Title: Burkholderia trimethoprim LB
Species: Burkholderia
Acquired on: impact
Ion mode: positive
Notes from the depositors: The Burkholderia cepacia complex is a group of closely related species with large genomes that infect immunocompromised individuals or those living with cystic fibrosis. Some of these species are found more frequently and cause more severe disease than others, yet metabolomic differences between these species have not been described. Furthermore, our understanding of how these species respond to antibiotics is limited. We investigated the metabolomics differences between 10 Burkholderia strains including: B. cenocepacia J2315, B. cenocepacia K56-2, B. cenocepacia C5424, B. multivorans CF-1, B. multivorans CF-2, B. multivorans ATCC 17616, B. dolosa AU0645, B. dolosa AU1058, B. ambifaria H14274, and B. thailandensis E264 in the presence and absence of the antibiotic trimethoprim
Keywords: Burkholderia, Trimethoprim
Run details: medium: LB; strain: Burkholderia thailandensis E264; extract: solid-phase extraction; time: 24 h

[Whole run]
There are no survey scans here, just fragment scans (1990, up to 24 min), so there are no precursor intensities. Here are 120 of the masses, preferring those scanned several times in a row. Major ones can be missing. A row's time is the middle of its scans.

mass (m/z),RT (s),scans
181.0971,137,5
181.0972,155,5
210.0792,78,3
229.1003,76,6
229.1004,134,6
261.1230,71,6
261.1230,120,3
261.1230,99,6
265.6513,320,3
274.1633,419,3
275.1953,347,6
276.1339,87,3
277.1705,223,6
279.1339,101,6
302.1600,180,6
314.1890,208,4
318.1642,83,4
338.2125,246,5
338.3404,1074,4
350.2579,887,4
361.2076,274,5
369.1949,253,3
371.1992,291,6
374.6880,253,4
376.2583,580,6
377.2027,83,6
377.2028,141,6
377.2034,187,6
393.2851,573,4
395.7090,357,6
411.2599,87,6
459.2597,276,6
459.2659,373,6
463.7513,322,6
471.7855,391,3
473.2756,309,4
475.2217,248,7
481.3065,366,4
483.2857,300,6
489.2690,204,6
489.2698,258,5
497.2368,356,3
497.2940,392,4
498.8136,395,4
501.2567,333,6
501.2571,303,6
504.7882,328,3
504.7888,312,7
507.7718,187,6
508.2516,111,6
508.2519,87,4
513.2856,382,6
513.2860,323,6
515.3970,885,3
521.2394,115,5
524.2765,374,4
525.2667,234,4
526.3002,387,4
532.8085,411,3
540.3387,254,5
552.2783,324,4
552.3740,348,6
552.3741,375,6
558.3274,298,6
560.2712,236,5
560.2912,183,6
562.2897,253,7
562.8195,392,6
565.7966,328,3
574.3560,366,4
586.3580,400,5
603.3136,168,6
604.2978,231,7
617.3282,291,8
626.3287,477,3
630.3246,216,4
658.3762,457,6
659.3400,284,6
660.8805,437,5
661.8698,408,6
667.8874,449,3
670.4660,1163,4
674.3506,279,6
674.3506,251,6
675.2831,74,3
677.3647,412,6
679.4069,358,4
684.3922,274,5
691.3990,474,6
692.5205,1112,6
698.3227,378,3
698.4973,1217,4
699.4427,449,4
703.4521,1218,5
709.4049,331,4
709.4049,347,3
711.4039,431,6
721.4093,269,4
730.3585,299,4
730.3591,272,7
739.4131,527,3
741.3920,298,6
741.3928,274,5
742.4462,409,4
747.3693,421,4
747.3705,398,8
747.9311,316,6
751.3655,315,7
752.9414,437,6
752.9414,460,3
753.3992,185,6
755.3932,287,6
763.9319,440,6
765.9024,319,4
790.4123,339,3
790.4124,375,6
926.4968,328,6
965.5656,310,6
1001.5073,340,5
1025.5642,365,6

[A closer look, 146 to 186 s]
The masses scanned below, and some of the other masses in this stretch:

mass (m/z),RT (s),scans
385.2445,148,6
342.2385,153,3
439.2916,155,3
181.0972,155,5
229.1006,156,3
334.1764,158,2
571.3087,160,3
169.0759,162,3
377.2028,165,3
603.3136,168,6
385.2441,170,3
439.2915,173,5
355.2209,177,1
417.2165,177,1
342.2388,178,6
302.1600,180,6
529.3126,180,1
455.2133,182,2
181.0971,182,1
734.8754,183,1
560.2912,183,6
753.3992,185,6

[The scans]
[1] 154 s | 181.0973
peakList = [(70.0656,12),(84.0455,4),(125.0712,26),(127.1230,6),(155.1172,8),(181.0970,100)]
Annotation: Composition C9H13N2O2+; not identified further. May be an in-source fragment.

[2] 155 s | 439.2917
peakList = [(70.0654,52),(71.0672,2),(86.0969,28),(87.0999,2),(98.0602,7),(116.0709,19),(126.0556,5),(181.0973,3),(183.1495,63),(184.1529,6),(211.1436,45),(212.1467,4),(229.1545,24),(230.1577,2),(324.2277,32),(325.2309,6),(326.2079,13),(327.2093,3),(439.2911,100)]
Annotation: Ion C22H39N4O5+, likely [M+H]+ of C22H38N4O5; structure open.
Candidates for C22H38N4O5 [M+H]+, with the chance of each: CC(C)CC(N)C(=O)N1CCCC1C(=O)N1CCCC1C(=O)NC(CC(C)C)C(=O)O (0.04); CCC(C)C(NC(=O)C1CCCN1C(=O)C1CCCN1C(=O)C(N)CC(C)C)C(=O)O (in silico) (0.04); CCC(C)C(N)C(=O)N1CCCC1C(=O)N1CCCC1C(=O)NC(C(=O)O)C(C)CC (in silico) (0.03); CCC(C)C(N)C(=O)N1CCCC1C(=O)N1CCCC1C(=O)NC(CC(C)C)C(=O)O (in silico) (0.03); other (0.86)

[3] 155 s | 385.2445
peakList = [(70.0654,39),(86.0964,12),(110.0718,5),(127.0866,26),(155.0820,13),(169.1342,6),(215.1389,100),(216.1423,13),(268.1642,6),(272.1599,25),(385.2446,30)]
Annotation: Ion C18H33N4O5+, likely [M+H]+ of C18H32N4O5; structure open. Class: Polypeptides.
Candidates for C18H32N4O5 [M+H]+, with the chance of each: CC(C)CC(N)C(=O)NCC(=O)N1CCCC1C(=O)NC(C(=O)O)C(C)C (in silico) (0.11); CCC(C)C(N)C(=O)NCC(=O)N1CCCC1C(=O)NC(C(=O)O)C(C)C (in silico) (0.09); other (0.80)

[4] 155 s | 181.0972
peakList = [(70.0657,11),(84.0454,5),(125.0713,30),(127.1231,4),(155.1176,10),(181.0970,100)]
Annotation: Composition C9H13N2O2+; not identified further. May be an in-source fragment.

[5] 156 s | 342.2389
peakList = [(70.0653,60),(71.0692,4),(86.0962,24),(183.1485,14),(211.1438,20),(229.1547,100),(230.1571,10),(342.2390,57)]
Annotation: diprotin A, C17H31N3O4, [M+H]+, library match (level 2). SMILES C(C)(CC)C(NC(=O)C1CCCN1C(=O)C(N)C(C)CC)C(=O)O Regioisomers cannot be ruled out by MS2.

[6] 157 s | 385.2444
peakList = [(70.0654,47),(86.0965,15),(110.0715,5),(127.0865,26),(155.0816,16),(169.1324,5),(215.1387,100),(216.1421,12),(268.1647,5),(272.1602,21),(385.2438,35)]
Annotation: Ion C18H33N4O5+, likely [M+H]+ of C18H32N4O5; structure open.
Candidates for C18H32N4O5 [M+H]+, with the chance of each: CC(C)CC(N)C(=O)NCC(=O)N1CCCC1C(=O)NC(C(=O)O)C(C)C (in silico) (0.11); CCC(C)C(N)C(=O)NCC(=O)N1CCCC1C(=O)NC(C(=O)O)C(C)C (in silico) (0.09); other (0.80)

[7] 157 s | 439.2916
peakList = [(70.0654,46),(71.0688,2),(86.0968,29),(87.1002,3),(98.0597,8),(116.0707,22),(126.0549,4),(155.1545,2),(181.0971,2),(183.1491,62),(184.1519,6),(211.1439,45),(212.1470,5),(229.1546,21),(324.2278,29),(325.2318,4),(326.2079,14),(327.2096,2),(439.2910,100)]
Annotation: Ion C22H39N4O5+, likely [M+H]+ of C22H38N4O5; structure open.
Candidates for C22H38N4O5 [M+H]+, with the chance of each: CC(C)CC(N)C(=O)N1CCCC1C(=O)N1CCCC1C(=O)NC(CC(C)C)C(=O)O (0.04); CCC(C)C(NC(=O)C1CCCN1C(=O)C1CCCN1C(=O)C(N)CC(C)C)C(=O)O (in silico) (0.04); CCC(C)C(N)C(=O)N1CCCC1C(=O)N1CCCC1C(=O)NC(C(=O)O)C(C)CC (in silico) (0.03); CCC(C)C(N)C(=O)N1CCCC1C(=O)N1CCCC1C(=O)NC(CC(C)C)C(=O)O (in silico) (0.03); other (0.86)

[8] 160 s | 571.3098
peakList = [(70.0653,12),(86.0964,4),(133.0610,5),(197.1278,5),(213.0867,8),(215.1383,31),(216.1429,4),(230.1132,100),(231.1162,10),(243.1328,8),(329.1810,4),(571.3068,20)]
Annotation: Ion C25H43N6O9+, likely [M+H]+ of C25H42N6O9; structure open. Class: Polypeptides.
Candidates for C25H42N6O9 [M+H]+, with the chance of each: CCC(C)C(NC(=O)C(N)CCC(=O)O)C(=O)NC(C(=O)N1CCCC1C(=O)NC(CC(N)=O)C(=O)O)C(C)C (0.49); other (0.51)

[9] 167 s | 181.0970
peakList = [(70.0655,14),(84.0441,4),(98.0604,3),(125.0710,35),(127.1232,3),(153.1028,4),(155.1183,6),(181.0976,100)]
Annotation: Composition C9H13N2O2+; not identified further.

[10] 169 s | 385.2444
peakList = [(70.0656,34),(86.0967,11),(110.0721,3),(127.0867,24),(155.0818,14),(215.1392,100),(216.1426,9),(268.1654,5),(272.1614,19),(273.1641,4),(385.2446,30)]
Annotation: Ion C18H33N4O5+, likely [M+H]+ of C18H32N4O5; structure open.
Candidates for C18H32N4O5 [M+H]+, with the chance of each: CC(C)CC(N)C(=O)NCC(=O)N1CCCC1C(=O)NC(C(=O)O)C(C)C (in silico) (0.11); CCC(C)C(N)C(=O)NCC(=O)N1CCCC1C(=O)NC(C(=O)O)C(C)C (in silico) (0.09); other (0.80)

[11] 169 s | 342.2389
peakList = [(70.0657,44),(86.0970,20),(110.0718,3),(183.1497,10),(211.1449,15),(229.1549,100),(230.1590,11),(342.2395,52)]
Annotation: Level 2: diprotin A | C17H31N3O4 | [M+H]+ | C(=O)(NC(C(=O)O)C(C)CC)C1CCCN1C(=O)C(N)C(C)CC Stereochemistry is not determined.

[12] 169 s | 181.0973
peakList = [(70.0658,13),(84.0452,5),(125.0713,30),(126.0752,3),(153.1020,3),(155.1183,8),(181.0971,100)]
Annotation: Composition C9H13N2O2+; not identified further.

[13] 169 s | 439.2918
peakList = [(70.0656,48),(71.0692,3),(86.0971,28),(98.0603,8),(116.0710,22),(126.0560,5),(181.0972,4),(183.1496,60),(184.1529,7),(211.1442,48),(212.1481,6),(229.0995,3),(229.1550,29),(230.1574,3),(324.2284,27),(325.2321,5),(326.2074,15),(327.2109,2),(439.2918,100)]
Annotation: Ion C22H39N4O5+, likely [M+H]+ of C22H38N4O5; structure open.
Candidates for C22H38N4O5 [M+H]+, with the chance of each: CC(C)CC(N)C(=O)N1CCCC1C(=O)N1CCCC1C(=O)NC(CC(C)C)C(=O)O (0.04); CCC(C)C(NC(=O)C1CCCN1C(=O)C1CCCN1C(=O)C(N)CC(C)C)C(=O)O (in silico) (0.04); CCC(C)C(N)C(=O)N1CCCC1C(=O)N1CCCC1C(=O)NC(C(=O)O)C(C)CC (in silico) (0.03); CCC(C)C(N)C(=O)N1CCCC1C(=O)N1CCCC1C(=O)NC(CC(C)C)C(=O)O (in silico) (0.03); other (0.86)

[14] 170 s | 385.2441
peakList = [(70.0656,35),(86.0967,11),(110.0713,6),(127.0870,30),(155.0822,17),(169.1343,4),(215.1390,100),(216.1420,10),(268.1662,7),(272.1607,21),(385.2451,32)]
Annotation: Ion C18H33N4O5+, likely [M+H]+ of C18H32N4O5; structure open.
Candidates for C18H32N4O5 [M+H]+, with the chance of each: CC(C)CC(N)C(=O)NCC(=O)N1CCCC1C(=O)NC(C(=O)O)C(C)C (in silico) (0.11); CCC(C)C(N)C(=O)NCC(=O)N1CCCC1C(=O)NC(C(=O)O)C(C)C (in silico) (0.09); other (0.80)

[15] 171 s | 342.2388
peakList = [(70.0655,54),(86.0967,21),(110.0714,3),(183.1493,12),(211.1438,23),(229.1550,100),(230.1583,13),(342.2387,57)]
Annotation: diprotin A, C17H31N3O4, [M+H]+, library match (level 2). SMILES CCC(C)C(N)C(=O)N1CCCC1C(=O)NC(C(=O)O)C(C)CC Regioisomers cannot be ruled out by MS2.

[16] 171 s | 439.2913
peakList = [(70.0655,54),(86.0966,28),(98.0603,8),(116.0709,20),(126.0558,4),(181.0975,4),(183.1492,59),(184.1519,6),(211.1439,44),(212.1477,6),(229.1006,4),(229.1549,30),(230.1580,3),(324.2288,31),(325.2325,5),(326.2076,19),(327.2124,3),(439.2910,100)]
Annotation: Ion C22H39N4O5+, likely [M+H]+ of C22H38N4O5; structure open.
Candidates for C22H38N4O5 [M+H]+, with the chance of each: CC(C)CC(N)C(=O)N1CCCC1C(=O)N1CCCC1C(=O)NC(CC(C)C)C(=O)O (0.04); CCC(C)C(NC(=O)C1CCCN1C(=O)C1CCCN1C(=O)C(N)CC(C)C)C(=O)O (in silico) (0.04); CCC(C)C(N)C(=O)N1CCCC1C(=O)N1CCCC1C(=O)NC(C(=O)O)C(C)CC (in silico) (0.03); CCC(C)C(N)C(=O)N1CCCC1C(=O)N1CCCC1C(=O)NC(CC(C)C)C(=O)O (in silico) (0.03); other (0.86)

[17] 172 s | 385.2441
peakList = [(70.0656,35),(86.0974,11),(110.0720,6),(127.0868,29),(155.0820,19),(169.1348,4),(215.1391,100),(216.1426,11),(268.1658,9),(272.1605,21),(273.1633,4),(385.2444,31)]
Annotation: Ion C18H33N4O5+, likely [M+H]+ of C18H32N4O5; structure open.
Candidates for C18H32N4O5 [M+H]+, with the chance of each: CC(C)CC(N)C(=O)NCC(=O)N1CCCC1C(=O)NC(C(=O)O)C(C)C (in silico) (0.11); CCC(C)C(N)C(=O)NCC(=O)N1CCCC1C(=O)NC(C(=O)O)C(C)C (in silico) (0.09); other (0.80)

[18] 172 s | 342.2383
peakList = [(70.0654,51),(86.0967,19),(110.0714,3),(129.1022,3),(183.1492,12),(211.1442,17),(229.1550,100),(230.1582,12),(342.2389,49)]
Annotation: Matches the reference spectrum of diprotin A. Formula C17H31N3O4, ion [M+H]+, structure CCC(C)C(N)C(=O)N1CCCC1C(=O)NC(C(=O)O)C(C)CC. No standard was run, so an isomer is possible.

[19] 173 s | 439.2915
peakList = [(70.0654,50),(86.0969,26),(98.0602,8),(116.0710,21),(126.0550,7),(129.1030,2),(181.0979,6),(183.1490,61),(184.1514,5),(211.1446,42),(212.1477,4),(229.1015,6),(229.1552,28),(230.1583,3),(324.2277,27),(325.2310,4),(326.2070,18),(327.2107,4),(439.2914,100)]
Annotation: Ion C22H39N4O5+, likely [M+H]+ of C22H38N4O5; structure open.
Candidates for C22H38N4O5 [M+H]+, with the chance of each: CC(C)CC(N)C(=O)N1CCCC1C(=O)N1CCCC1C(=O)NC(CC(C)C)C(=O)O (0.04); CCC(C)C(NC(=O)C1CCCN1C(=O)C1CCCN1C(=O)C(N)CC(C)C)C(=O)O (in silico) (0.04); CCC(C)C(N)C(=O)N1CCCC1C(=O)N1CCCC1C(=O)NC(C(=O)O)C(C)CC (in silico) (0.03); CCC(C)C(N)C(=O)N1CCCC1C(=O)N1CCCC1C(=O)NC(CC(C)C)C(=O)O (in silico) (0.03); other (0.86)

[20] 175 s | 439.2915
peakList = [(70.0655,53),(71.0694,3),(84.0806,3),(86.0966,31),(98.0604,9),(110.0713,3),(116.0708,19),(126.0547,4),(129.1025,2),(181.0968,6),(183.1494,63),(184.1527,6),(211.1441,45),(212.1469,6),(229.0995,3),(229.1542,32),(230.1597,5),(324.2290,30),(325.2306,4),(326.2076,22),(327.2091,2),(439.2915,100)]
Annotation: Ion C22H39N4O5+, likely [M+H]+ of C22H38N4O5; structure open.
Candidates for C22H38N4O5 [M+H]+, with the chance of each: CC(C)CC(N)C(=O)N1CCCC1C(=O)N1CCCC1C(=O)NC(CC(C)C)C(=O)O (0.04); CCC(C)C(NC(=O)C1CCCN1C(=O)C1CCCN1C(=O)C(N)CC(C)C)C(=O)O (in silico) (0.04); CCC(C)C(N)C(=O)N1CCCC1C(=O)N1CCCC1C(=O)NC(C(=O)O)C(C)CC (in silico) (0.03); CCC(C)C(N)C(=O)N1CCCC1C(=O)N1CCCC1C(=O)NC(CC(C)C)C(=O)O (in silico) (0.03); other (0.86)

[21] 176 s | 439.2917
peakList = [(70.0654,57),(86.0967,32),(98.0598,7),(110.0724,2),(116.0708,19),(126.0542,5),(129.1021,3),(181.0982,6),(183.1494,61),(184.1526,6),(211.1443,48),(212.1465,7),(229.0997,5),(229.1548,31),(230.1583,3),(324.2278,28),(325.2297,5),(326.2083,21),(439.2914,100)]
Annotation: Ion C22H39N4O5+, likely [M+H]+ of C22H38N4O5; structure open.
Candidates for C22H38N4O5 [M+H]+, with the chance of each: CC(C)CC(N)C(=O)N1CCCC1C(=O)N1CCCC1C(=O)NC(CC(C)C)C(=O)O (0.04); CCC(C)C(NC(=O)C1CCCN1C(=O)C1CCCN1C(=O)C(N)CC(C)C)C(=O)O (in silico) (0.04); CCC(C)C(N)C(=O)N1CCCC1C(=O)N1CCCC1C(=O)NC(C(=O)O)C(C)CC (in silico) (0.03); CCC(C)C(N)C(=O)N1CCCC1C(=O)N1CCCC1C(=O)NC(CC(C)C)C(=O)O (in silico) (0.03); other (0.86)

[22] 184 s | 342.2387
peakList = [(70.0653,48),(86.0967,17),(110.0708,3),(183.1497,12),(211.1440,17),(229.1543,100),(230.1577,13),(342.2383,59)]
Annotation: diprotin A, C17H31N3O4, [M+H]+, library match (level 2). SMILES CCC(C)C(N)C(=O)N1CCCC1C(=O)NC(C(=O)O)C(C)CC Isomers are not excluded.

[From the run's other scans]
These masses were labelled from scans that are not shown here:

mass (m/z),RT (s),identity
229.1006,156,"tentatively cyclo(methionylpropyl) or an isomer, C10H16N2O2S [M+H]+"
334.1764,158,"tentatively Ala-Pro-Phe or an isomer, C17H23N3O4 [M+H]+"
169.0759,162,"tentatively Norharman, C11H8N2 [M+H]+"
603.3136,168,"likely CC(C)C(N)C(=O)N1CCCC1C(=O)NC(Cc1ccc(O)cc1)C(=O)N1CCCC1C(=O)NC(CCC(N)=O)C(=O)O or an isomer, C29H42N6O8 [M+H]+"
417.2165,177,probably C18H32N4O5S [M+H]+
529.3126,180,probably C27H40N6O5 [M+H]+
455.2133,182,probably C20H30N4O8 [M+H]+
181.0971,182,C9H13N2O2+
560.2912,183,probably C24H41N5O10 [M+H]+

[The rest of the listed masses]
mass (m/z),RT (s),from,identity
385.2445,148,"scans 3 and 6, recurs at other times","probably C18H32N4O5 [M+H]+ (perhaps background, or a peak's tail)"
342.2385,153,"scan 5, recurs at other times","putatively diprotin A or an isomer, C17H31N3O4 [M+H]+ (perhaps background, or a peak's tail)"
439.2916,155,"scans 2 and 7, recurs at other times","probably C22H38N4O5 [M+H]+ (perhaps background, or a peak's tail)"
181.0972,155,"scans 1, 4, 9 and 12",C9H13N2O2+
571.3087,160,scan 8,probably C25H42N6O9 [M+H]+
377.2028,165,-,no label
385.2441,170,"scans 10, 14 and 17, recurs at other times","probably C18H32N4O5 [M+H]+ (perhaps background, or a peak's tail)"
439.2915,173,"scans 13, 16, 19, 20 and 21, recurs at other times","probably C22H38N4O5 [M+H]+ (perhaps background, or a peak's tail)"
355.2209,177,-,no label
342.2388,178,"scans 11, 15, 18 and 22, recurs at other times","putatively diprotin A or an isomer, C17H31N3O4 [M+H]+ (perhaps background, or a peak's tail)"
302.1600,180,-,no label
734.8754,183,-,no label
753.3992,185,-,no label